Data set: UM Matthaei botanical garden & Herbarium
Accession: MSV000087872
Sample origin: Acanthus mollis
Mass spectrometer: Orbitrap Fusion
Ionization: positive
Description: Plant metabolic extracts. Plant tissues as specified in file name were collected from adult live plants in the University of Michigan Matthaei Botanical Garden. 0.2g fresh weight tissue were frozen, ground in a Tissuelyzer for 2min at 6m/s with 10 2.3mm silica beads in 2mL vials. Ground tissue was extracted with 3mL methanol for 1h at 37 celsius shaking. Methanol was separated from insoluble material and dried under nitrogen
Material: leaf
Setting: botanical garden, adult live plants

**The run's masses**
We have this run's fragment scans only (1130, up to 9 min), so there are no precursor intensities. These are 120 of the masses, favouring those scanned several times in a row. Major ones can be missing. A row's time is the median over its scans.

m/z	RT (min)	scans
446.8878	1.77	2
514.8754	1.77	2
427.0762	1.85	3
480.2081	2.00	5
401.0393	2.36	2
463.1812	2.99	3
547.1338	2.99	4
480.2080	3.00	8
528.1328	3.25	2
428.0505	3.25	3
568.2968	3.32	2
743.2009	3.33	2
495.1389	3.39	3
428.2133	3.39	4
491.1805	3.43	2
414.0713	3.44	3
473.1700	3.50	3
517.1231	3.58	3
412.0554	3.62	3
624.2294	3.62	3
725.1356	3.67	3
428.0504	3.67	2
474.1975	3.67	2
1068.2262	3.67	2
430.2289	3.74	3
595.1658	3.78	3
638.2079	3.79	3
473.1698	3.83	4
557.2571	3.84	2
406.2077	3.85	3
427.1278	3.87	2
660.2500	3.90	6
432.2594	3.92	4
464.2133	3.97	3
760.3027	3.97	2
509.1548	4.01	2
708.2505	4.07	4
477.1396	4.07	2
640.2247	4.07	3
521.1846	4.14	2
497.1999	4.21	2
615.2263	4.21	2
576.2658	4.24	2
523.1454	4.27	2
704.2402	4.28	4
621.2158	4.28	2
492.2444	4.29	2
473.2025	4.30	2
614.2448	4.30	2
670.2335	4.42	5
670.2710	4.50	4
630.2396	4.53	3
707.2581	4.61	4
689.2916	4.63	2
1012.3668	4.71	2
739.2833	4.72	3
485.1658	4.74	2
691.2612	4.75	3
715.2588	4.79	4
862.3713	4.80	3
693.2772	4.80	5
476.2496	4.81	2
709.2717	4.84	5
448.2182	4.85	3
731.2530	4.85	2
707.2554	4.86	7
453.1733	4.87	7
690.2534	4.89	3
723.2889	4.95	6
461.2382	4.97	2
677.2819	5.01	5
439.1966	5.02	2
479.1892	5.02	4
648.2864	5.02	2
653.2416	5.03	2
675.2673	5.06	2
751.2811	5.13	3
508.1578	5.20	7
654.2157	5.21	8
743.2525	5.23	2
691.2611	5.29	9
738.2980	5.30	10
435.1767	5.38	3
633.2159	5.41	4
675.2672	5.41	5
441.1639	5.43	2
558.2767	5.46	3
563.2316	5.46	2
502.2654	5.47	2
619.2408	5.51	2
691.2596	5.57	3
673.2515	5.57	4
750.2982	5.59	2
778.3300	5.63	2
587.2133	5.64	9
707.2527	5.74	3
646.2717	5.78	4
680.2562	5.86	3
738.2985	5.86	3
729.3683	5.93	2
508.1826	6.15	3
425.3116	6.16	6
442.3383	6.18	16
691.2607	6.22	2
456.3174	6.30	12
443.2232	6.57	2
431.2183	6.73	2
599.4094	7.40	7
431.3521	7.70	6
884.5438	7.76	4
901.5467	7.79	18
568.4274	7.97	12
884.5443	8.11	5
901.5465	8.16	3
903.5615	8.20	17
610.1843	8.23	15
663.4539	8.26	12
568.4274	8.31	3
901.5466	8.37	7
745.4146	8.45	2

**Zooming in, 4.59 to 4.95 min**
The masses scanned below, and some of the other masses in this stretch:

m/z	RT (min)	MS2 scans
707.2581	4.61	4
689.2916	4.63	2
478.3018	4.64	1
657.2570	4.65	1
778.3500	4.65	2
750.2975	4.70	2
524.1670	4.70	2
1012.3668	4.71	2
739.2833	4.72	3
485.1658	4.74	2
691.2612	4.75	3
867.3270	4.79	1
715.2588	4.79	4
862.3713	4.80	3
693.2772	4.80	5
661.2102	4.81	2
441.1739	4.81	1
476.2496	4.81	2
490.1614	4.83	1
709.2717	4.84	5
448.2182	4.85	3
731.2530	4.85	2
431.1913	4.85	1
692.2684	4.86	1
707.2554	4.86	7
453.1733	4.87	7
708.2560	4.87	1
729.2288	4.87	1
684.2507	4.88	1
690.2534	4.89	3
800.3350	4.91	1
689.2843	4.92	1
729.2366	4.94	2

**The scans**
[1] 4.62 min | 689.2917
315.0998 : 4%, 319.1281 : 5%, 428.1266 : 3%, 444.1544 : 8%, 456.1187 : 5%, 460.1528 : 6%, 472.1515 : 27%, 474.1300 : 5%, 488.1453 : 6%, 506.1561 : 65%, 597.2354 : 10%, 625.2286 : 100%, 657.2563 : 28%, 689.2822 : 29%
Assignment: Tentative composition C34H45N2O13+. Another ion of the same compound would help confirm this.

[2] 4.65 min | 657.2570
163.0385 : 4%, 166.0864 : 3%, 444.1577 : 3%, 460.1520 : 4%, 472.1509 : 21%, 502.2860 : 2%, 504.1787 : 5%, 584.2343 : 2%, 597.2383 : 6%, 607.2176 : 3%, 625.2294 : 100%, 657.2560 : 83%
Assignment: Likely formula C35H36N4O9 ([M+H]+, ion C35H37N4O9+). Likely class: Tetrapyrroles and derivatives.
Peaks: m/z 657.2560 C35H37N4O9+ (precursor); m/z 625.2294 C34H33N4O8+; m/z 472.1509 C26H22N3O6+; m/z 460.1520 C25H22N3O6+

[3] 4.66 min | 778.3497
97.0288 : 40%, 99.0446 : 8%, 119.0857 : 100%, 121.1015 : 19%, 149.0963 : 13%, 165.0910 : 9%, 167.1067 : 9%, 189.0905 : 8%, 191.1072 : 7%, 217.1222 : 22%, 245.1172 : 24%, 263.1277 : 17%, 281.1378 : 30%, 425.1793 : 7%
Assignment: Likely formula C35H52O18 ([M+NH4]+, ion C35H56NO18+).
Peaks: m/z 263.1277 C15H19O4+; m/z 245.1172 C15H17O3+; m/z 217.1222 C14H17O2+; m/z 191.1072 C12H15O2+; m/z 189.0905 C12H13O2+; m/z 167.1067 C10H15O2+; m/z 165.0910 C10H13O2+; m/z 149.0963 C10H13O+; m/z 121.1015 C9H13+; m/z 119.0857 C9H11+; m/z 99.0446 C5H7O2+; m/z 97.0288 C5H5O2+

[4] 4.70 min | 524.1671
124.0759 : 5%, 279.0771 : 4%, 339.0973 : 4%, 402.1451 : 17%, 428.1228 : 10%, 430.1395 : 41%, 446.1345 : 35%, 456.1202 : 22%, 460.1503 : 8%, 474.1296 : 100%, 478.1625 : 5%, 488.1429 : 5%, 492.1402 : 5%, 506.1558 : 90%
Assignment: Candidate ion formulas, none certain: C26H26N3O9+ 0.74. Top candidate: [M+H]+ of C26H25N3O9. Under C26H26N3O9+: peaks explained: 506.1558 C26H24N3O8+, 492.1402 C25H22N3O8+, 478.1625 C25H24N3O7+, 474.1296 C25H20N3O7+, 460.1503 C25H22N3O6+, 456.1202 C25H18N3O6+, 446.1345 C24H20N3O6+, 430.1395 C24H20N3O5+, 402.1451 C23H20N3O4+, 279.0771 C16H11N2O3+, 124.0759 C7H10NO+. Neutral losses: H2O to 506.1558.

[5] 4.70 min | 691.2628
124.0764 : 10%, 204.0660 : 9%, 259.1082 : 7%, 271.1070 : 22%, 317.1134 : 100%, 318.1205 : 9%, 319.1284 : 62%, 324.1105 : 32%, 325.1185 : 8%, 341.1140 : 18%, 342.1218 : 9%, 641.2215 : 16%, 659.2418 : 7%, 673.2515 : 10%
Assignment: Likely formula C35H38N4O11 ([M+H]+, ion C35H39N4O11+). Likely class: Tetrapyrroles and derivatives.
Peaks: m/z 673.2515 C35H37N4O10+; m/z 341.1140 C18H17N2O5+; m/z 325.1185 C18H17N2O4+; m/z 324.1105 C18H16N2O4+•; m/z 319.1284 C16H19N2O5+; m/z 317.1134 C16H17N2O5+; m/z 259.1082 C14H15N2O3+; m/z 204.0660 C11H10NO3+; m/z 124.0764 C7H10NO+

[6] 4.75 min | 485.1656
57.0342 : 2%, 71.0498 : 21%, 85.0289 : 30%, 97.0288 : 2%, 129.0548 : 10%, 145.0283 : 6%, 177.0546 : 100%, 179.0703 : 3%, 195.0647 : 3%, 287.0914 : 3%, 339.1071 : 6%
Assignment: Ion formula C22H29O12+; adduct and structure open.
Peaks: m/z 339.1071 C16H19O8+; m/z 177.0546 C10H9O3+; m/z 145.0283 C9H5O2+; m/z 129.0548 C6H9O3+; m/z 85.0289 C4H5O2+; m/z 71.0498 C4H7O+

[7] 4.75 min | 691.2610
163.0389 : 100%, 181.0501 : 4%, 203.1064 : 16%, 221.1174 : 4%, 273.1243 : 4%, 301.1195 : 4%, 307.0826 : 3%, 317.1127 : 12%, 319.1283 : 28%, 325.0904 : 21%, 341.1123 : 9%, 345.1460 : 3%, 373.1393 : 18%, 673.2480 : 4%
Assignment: Likely formula C35H38N4O11 ([M+H]+, ion C35H39N4O11+). A better scan would help confirm this.
Peaks: m/z 373.1393 C19H21N2O6+; m/z 317.1127 C16H17N2O5+; m/z 203.1064 C13H15O2+; m/z 163.0389 C9H7O3+

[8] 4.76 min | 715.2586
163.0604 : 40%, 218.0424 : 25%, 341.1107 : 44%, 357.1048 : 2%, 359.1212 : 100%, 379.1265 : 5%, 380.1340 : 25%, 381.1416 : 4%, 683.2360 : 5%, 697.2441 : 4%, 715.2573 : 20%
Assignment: Likely formula C35H40N4O11 ([M+Na]+, ion C35H40N4NaO11+). Another ion of the same compound would help confirm this.
Peaks: m/z 715.2573 C35H40N4NaO11+ (precursor); m/z 683.2360 C34H36N4NaO10+; m/z 380.1340 C18H22NO8+; m/z 218.0424 C9H9NNaO4+; m/z 163.0604 C6H11O5+

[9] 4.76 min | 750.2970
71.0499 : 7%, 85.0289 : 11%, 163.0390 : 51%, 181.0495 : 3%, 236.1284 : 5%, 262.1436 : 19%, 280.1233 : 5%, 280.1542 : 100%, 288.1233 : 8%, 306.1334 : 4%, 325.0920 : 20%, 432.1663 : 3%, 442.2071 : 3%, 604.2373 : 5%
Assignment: Tentative composition C36H48NO16+. A better scan would help confirm this.
Peaks: m/z 325.0920 C15H17O8+; m/z 306.1334 C16H20NO5+; m/z 288.1233 C16H18NO4+; m/z 280.1542 C15H22NO4+; m/z 262.1436 C15H20NO3+; m/z 236.1284 C13H18NO3+; m/z 163.0390 C9H7O3+; m/z 85.0289 C4H5O2+; m/z 71.0499 C4H7O+

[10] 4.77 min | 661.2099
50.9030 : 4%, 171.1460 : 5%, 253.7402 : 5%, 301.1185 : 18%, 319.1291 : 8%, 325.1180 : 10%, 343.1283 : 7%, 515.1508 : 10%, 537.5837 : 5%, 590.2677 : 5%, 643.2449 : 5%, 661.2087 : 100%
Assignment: Tentative composition C30H38NaO15+. Another ion of the same compound would help confirm this.

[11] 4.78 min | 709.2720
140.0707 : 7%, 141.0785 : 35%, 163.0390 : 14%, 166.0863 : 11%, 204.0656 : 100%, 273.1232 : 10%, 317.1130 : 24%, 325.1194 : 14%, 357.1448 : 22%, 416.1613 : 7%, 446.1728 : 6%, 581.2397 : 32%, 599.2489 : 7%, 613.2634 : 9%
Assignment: Ion formula C35H41N4O12+; adduct and structure open. Another ion of the same compound would help confirm this.
Peaks: m/z 599.2489 C32H39O11+; m/z 446.1728 C25H24N3O5+; m/z 416.1613 C24H22N3O4+; m/z 357.1448 C19H21N2O5+; m/z 325.1194 C18H17N2O4+; m/z 317.1130 C16H17N2O5+; m/z 273.1232 C15H17N2O3+; m/z 204.0656 C11H10NO3+; m/z 166.0863 C9H12NO2+; m/z 163.0390 C9H7O3+; m/z 140.0707 C7H10NO2+

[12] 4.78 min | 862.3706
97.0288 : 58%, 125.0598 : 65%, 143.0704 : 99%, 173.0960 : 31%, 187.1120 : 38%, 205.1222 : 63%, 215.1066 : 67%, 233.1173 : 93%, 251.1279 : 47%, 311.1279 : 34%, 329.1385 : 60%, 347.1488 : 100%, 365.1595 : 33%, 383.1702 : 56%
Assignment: Fragments with one fitting formula: 143.0704 C7H11O3+, 125.0598 C7H9O2+, 97.0288 C5H5O2+.

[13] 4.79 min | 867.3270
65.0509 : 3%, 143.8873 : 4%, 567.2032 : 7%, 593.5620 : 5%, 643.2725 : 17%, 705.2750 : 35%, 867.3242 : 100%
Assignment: Tentative composition C39H56NaO20+.
Peaks: m/z 867.3242 C39H56NaO20+ (precursor); m/z 705.2750 C33H46NaO15+; m/z 643.2725 C32H44NaO12+

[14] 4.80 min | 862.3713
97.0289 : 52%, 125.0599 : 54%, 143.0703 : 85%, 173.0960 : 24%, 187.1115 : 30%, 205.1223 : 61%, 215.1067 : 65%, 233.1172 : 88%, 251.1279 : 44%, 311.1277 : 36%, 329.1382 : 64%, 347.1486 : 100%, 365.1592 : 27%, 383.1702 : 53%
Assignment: Fragments with one fitting formula: 143.0703 C7H11O3+, 125.0599 C7H9O2+, 97.0289 C5H5O2+.

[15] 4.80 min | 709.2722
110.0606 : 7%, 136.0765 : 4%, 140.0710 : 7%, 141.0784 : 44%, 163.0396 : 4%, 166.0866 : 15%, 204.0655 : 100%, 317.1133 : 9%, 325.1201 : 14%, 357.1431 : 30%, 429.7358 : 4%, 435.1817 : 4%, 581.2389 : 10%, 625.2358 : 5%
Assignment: Fragments with one fitting formula: 140.0710 C7H10NO2+, 110.0606 C6H8NO+.

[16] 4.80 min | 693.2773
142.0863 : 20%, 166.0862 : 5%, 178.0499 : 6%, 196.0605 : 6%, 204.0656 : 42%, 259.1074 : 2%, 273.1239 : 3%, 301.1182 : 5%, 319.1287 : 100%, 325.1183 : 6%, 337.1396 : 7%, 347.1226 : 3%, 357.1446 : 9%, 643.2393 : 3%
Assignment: Appears at about the same time as scan 8, and together they fit one molecule, C35H40N4O11, as [M+Na]+ there and [M+H]+ here. So this ion is probably C35H41N4O11+.
Peaks: m/z 357.1446 C19H21N2O5+; m/z 337.1396 C16H21N2O6+; m/z 325.1183 C18H17N2O4+; m/z 319.1287 C16H19N2O5+; m/z 301.1182 C16H17N2O4+; m/z 204.0656 C11H10NO3+; m/z 196.0605 C9H10NO4+; m/z 178.0499 C9H8NO3+; m/z 166.0862 C9H12NO2+; m/z 142.0863 C7H12NO2+

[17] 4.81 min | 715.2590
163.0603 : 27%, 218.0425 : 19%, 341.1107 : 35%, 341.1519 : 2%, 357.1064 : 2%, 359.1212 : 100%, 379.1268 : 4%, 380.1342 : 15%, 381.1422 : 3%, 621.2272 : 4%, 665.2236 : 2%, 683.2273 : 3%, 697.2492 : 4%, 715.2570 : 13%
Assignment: Tentative composition C35H40N4NaO11+. Another ion of the same compound would help confirm this.
Peaks: m/z 715.2570 C35H40N4NaO11+ (precursor); m/z 380.1342 C18H22NO8+; m/z 218.0425 C9H9NNaO4+

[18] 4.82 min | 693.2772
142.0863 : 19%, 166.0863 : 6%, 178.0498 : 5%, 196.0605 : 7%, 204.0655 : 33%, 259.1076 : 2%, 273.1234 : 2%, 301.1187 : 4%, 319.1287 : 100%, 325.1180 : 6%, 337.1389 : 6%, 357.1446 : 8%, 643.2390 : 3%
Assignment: Appears at about the same time as scan 8, and together they fit one molecule, C35H40N4O11, as [M+Na]+ there and [M+H]+ here. That would make the ion C35H41N4O11+.
Peaks: m/z 357.1446 C19H21N2O5+; m/z 337.1389 C16H21N2O6+; m/z 325.1180 C18H17N2O4+; m/z 319.1287 C16H19N2O5+; m/z 301.1187 C16H17N2O4+; m/z 204.0655 C11H10NO3+; m/z 196.0605 C9H10NO4+; m/z 178.0498 C9H8NO3+; m/z 166.0863 C9H12NO2+; m/z 142.0863 C7H12NO2+

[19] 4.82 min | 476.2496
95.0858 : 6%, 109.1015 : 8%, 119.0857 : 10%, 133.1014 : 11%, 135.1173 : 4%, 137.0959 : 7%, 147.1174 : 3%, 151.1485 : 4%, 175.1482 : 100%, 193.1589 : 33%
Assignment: Likely formula C22H34O10 ([M+NH4]+, ion C22H38NO10+).
Peaks: m/z 193.1589 C13H21O+; m/z 175.1482 C13H19+; m/z 151.1485 C11H19+; m/z 137.0959 C9H13O+; m/z 135.1173 C10H15+; m/z 133.1014 C10H13+; m/z 119.0857 C9H11+; m/z 109.1015 C8H13+; m/z 95.0858 C7H11+
Ranked candidates for C22H34O10 [M+NH4]+: CC1=CC(=O)CC(C)(C)C1CCC(C)OC1OC(COC(=O)CC(=O)O)C(O)C(O)C1O (0.26); not listed (0.74)

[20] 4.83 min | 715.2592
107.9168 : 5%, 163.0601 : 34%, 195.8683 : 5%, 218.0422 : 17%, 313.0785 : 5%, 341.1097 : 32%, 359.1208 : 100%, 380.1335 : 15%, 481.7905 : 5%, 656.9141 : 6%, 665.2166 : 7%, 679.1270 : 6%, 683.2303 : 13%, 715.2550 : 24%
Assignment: Tentative composition C35H40N4NaO11+. Another ion of the same compound would help confirm this.
Peaks: m/z 715.2550 C35H40N4NaO11+ (precursor); m/z 313.0785 C11H13N4O7+; m/z 218.0422 C9H9NNaO4+

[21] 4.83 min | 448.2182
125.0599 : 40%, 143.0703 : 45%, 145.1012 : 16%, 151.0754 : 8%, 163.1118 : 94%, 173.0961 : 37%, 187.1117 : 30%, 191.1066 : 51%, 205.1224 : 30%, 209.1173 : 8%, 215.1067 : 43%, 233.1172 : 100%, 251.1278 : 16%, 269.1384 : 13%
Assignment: Likely formula C20H30O10 ([M+NH4]+, ion C20H34NO10+).
Peaks: m/z 269.1384 C14H21O5+; m/z 251.1278 C14H19O4+; m/z 233.1172 C14H17O3+; m/z 215.1067 C14H15O2+; m/z 209.1173 C12H17O3+; m/z 205.1224 C13H17O2+; m/z 191.1066 C12H15O2+; m/z 187.1117 C13H15O+; m/z 173.0961 C12H13O+; m/z 163.1118 C11H15O+; m/z 151.0754 C9H11O2+; m/z 145.1012 C11H13+; m/z 143.0703 C7H11O3+; m/z 125.0599 C7H9O2+
Ranked candidates for C20H30O10 [M+NH4]+: CC(C=CC(=O)O)=CC=CCC(OC1OC(CO)C(O)C(O)C1O)C(C)CC(=O)O (0.41); not listed (0.59)

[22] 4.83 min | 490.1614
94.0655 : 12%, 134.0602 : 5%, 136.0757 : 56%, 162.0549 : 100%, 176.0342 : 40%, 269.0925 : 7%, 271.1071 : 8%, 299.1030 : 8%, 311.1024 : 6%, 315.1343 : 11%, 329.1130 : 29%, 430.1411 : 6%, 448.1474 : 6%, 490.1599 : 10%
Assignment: Likely formula C26H23N3O7 ([M+H]+, ion C26H24N3O7+).
Peaks: m/z 490.1599 C26H24N3O7+ (precursor); m/z 430.1411 C24H20N3O5+; m/z 329.1130 C17H17N2O5+; m/z 315.1343 C17H19N2O4+; m/z 311.1024 C17H15N2O4+; m/z 299.1030 C16H15N2O4+; m/z 269.0925 C15H13N2O3+; m/z 176.0342 C9H6NO3+; m/z 162.0549 C9H8NO2+; m/z 136.0757 C8H10NO+; m/z 134.0602 C8H8NO+; m/z 94.0655 C6H8N+

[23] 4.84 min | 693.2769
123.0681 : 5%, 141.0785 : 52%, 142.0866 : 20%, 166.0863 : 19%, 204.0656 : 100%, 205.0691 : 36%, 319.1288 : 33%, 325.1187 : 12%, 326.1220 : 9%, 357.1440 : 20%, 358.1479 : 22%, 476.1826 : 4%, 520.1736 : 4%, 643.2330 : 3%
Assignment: Comes out with scan 8, and the two masses fit one molecule, C35H40N4O11, as [M+Na]+ there and [M+H]+ here. That would make the ion C35H41N4O11+.
Peaks: m/z 357.1440 C19H21N2O5+; m/z 325.1187 C18H17N2O4+; m/z 319.1288 C16H19N2O5+; m/z 204.0656 C11H10NO3+; m/z 166.0863 C9H12NO2+; m/z 142.0866 C7H12NO2+

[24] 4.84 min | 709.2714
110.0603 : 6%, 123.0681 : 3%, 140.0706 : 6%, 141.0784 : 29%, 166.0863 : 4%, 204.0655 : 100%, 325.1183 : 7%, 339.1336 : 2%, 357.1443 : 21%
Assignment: Tentative composition C32H46NaO16+. Another ion of the same compound would help confirm this. Some main peaks are unassigned, so the spectrum may be mixed.

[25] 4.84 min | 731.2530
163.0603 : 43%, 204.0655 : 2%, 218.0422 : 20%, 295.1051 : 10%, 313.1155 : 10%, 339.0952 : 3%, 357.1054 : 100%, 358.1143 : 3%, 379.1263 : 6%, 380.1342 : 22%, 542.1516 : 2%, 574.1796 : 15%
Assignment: Tentative composition C36H43O16+. A better scan would help confirm this.

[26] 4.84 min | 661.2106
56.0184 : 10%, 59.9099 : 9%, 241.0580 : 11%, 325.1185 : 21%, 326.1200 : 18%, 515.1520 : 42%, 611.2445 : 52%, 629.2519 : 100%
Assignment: Tentative composition C32H37O15+. A better scan would help confirm this.

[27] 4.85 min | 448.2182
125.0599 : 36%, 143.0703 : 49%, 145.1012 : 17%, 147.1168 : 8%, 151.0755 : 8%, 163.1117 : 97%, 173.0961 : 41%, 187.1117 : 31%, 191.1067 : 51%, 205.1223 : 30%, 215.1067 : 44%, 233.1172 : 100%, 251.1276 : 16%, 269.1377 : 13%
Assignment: Likely formula C20H30O10 ([M+NH4]+, ion C20H34NO10+).
Peaks: m/z 251.1276 C14H19O4+; m/z 233.1172 C14H17O3+; m/z 215.1067 C14H15O2+; m/z 205.1223 C13H17O2+; m/z 191.1067 C12H15O2+; m/z 187.1117 C13H15O+; m/z 173.0961 C12H13O+; m/z 163.1117 C11H15O+; m/z 151.0755 C9H11O2+; m/z 147.1168 C11H15+; m/z 145.1012 C11H13+; m/z 143.0703 C7H11O3+; m/z 125.0599 C7H9O2+
Ranked candidates for C20H30O10 [M+NH4]+: CC(C=CC(=O)O)=CC=CCC(OC1OC(CO)C(O)C(O)C1O)C(C)CC(=O)O (0.41); not listed (0.59)

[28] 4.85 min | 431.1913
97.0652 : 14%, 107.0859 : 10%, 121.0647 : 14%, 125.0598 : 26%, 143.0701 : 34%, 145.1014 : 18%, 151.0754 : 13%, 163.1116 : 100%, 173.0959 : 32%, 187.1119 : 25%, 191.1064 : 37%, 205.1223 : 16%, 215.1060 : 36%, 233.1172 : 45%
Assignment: Appears at about the same time as scan 21, and together they fit one molecule, C20H30O10, as [M+NH4]+ there and [M+H]+ here. The ion is then C20H31O10+.
Peaks: m/z 233.1172 C14H17O3+; m/z 205.1223 C13H17O2+; m/z 191.1064 C12H15O2+; m/z 187.1119 C13H15O+; m/z 173.0959 C12H13O+; m/z 163.1116 C11H15O+; m/z 151.0754 C9H11O2+; m/z 145.1014 C11H13+; m/z 143.0701 C7H11O3+; m/z 125.0598 C7H9O2+; m/z 121.0647 C8H9O+; m/z 107.0859 C8H11+; m/z 97.0652 C6H9O+

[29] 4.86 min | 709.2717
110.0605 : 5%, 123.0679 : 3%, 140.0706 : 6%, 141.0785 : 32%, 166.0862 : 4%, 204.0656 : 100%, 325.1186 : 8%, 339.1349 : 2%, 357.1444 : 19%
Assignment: Tentative composition C32H46NaO16+. Another ion of the same compound would help confirm this. Some main peaks are unassigned, so the spectrum may be mixed.

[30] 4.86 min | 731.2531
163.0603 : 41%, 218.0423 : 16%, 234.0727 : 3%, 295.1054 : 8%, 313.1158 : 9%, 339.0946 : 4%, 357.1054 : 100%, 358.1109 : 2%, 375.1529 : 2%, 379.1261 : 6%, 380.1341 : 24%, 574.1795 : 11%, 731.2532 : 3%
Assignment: Ion formula C36H43O16+; adduct and structure open. A better scan would help confirm this.

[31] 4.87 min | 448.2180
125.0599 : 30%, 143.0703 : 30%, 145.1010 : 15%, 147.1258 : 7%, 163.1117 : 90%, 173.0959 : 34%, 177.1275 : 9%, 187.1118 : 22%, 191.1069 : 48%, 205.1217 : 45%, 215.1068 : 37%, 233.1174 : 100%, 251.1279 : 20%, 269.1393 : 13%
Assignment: Likely formula C20H30O10 ([M+NH4]+, ion C20H34NO10+).
Peaks: m/z 269.1393 C14H21O5+; m/z 251.1279 C14H19O4+; m/z 233.1174 C14H17O3+; m/z 215.1068 C14H15O2+; m/z 205.1217 C13H17O2+; m/z 191.1069 C12H15O2+; m/z 187.1118 C13H15O+; m/z 177.1275 C12H17O+; m/z 173.0959 C12H13O+; m/z 163.1117 C11H15O+; m/z 145.1010 C11H13+; m/z 143.0703 C7H11O3+; m/z 125.0599 C7H9O2+
Ranked candidates for C20H30O10 [M+NH4]+: CC(C=CC(=O)O)=CC=CCC(OC1OC(CO)C(O)C(O)C1O)C(C)CC(=O)O (0.41); not listed (0.59)

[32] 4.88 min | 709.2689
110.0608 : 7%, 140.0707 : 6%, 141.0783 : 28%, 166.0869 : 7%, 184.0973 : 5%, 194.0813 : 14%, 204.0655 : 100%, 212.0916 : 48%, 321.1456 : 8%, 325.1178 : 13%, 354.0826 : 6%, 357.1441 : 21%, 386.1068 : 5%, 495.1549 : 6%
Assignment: Tentative composition C32H46NaO16+. Another ion of the same compound would help confirm this. Some main peaks are unassigned, so the spectrum may be mixed.

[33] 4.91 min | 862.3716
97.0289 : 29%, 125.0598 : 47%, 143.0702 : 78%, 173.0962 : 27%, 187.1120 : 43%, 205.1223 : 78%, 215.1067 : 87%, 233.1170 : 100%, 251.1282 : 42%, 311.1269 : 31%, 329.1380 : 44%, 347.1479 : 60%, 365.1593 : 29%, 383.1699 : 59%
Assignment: Fragments with one fitting formula: 143.0702 C7H11O3+, 125.0598 C7H9O2+, 97.0289 C5H5O2+.

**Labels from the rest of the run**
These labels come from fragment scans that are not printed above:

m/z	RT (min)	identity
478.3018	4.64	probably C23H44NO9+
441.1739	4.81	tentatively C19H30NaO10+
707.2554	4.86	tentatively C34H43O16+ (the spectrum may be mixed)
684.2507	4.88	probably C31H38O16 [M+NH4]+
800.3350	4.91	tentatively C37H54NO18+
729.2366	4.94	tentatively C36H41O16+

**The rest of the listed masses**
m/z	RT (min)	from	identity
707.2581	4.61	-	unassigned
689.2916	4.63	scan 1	tentatively C34H45N2O13+
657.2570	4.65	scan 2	probably C35H36N4O9 [M+H]+
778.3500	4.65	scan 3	probably C35H52O18 [M+NH4]+
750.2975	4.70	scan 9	tentatively C36H48NO16+
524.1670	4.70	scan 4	unassigned
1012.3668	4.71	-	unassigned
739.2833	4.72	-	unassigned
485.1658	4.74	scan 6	C22H29O12+
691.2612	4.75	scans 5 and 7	probably C35H38N4O11 [M+H]+
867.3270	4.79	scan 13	tentatively C39H56NaO20+
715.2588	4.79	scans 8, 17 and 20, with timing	probably [M+Na]+ of the molecule that gives 693.2772 (C35H40N4O11)
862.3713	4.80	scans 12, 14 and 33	unassigned
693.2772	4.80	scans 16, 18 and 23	probably C35H40N4O11 [M+H]+
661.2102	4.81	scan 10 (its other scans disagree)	tentatively C30H38NaO15+
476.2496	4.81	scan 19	probably C22H34O10 [M+NH4]+
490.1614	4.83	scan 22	probably C26H23N3O7 [M+H]+
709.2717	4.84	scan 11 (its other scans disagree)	probably C35H41N4O12+
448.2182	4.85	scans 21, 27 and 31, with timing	probably [M+NH4]+ of the molecule that gives 431.1913 (C20H30O10)
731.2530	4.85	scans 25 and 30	tentatively C36H43O16+
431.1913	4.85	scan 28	probably C20H30O10 [M+H]+
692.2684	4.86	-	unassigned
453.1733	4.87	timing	probably [M+Na]+ of the molecule that gives 431.1913 (C20H30O10)
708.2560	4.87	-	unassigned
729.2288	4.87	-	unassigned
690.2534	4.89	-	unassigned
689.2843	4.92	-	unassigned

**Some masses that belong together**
- At 4.80 min, 2 masses probably come from one molecule, C35H40N4O11: 693.2772 [M+H]+ and 715.2588 [M+Na]+.
- At 4.85 min, 3 masses probably come from one molecule, C20H30O10: 431.1913 [M+H]+, 453.1733 [M+Na]+ and 448.2182 [M+NH4]+.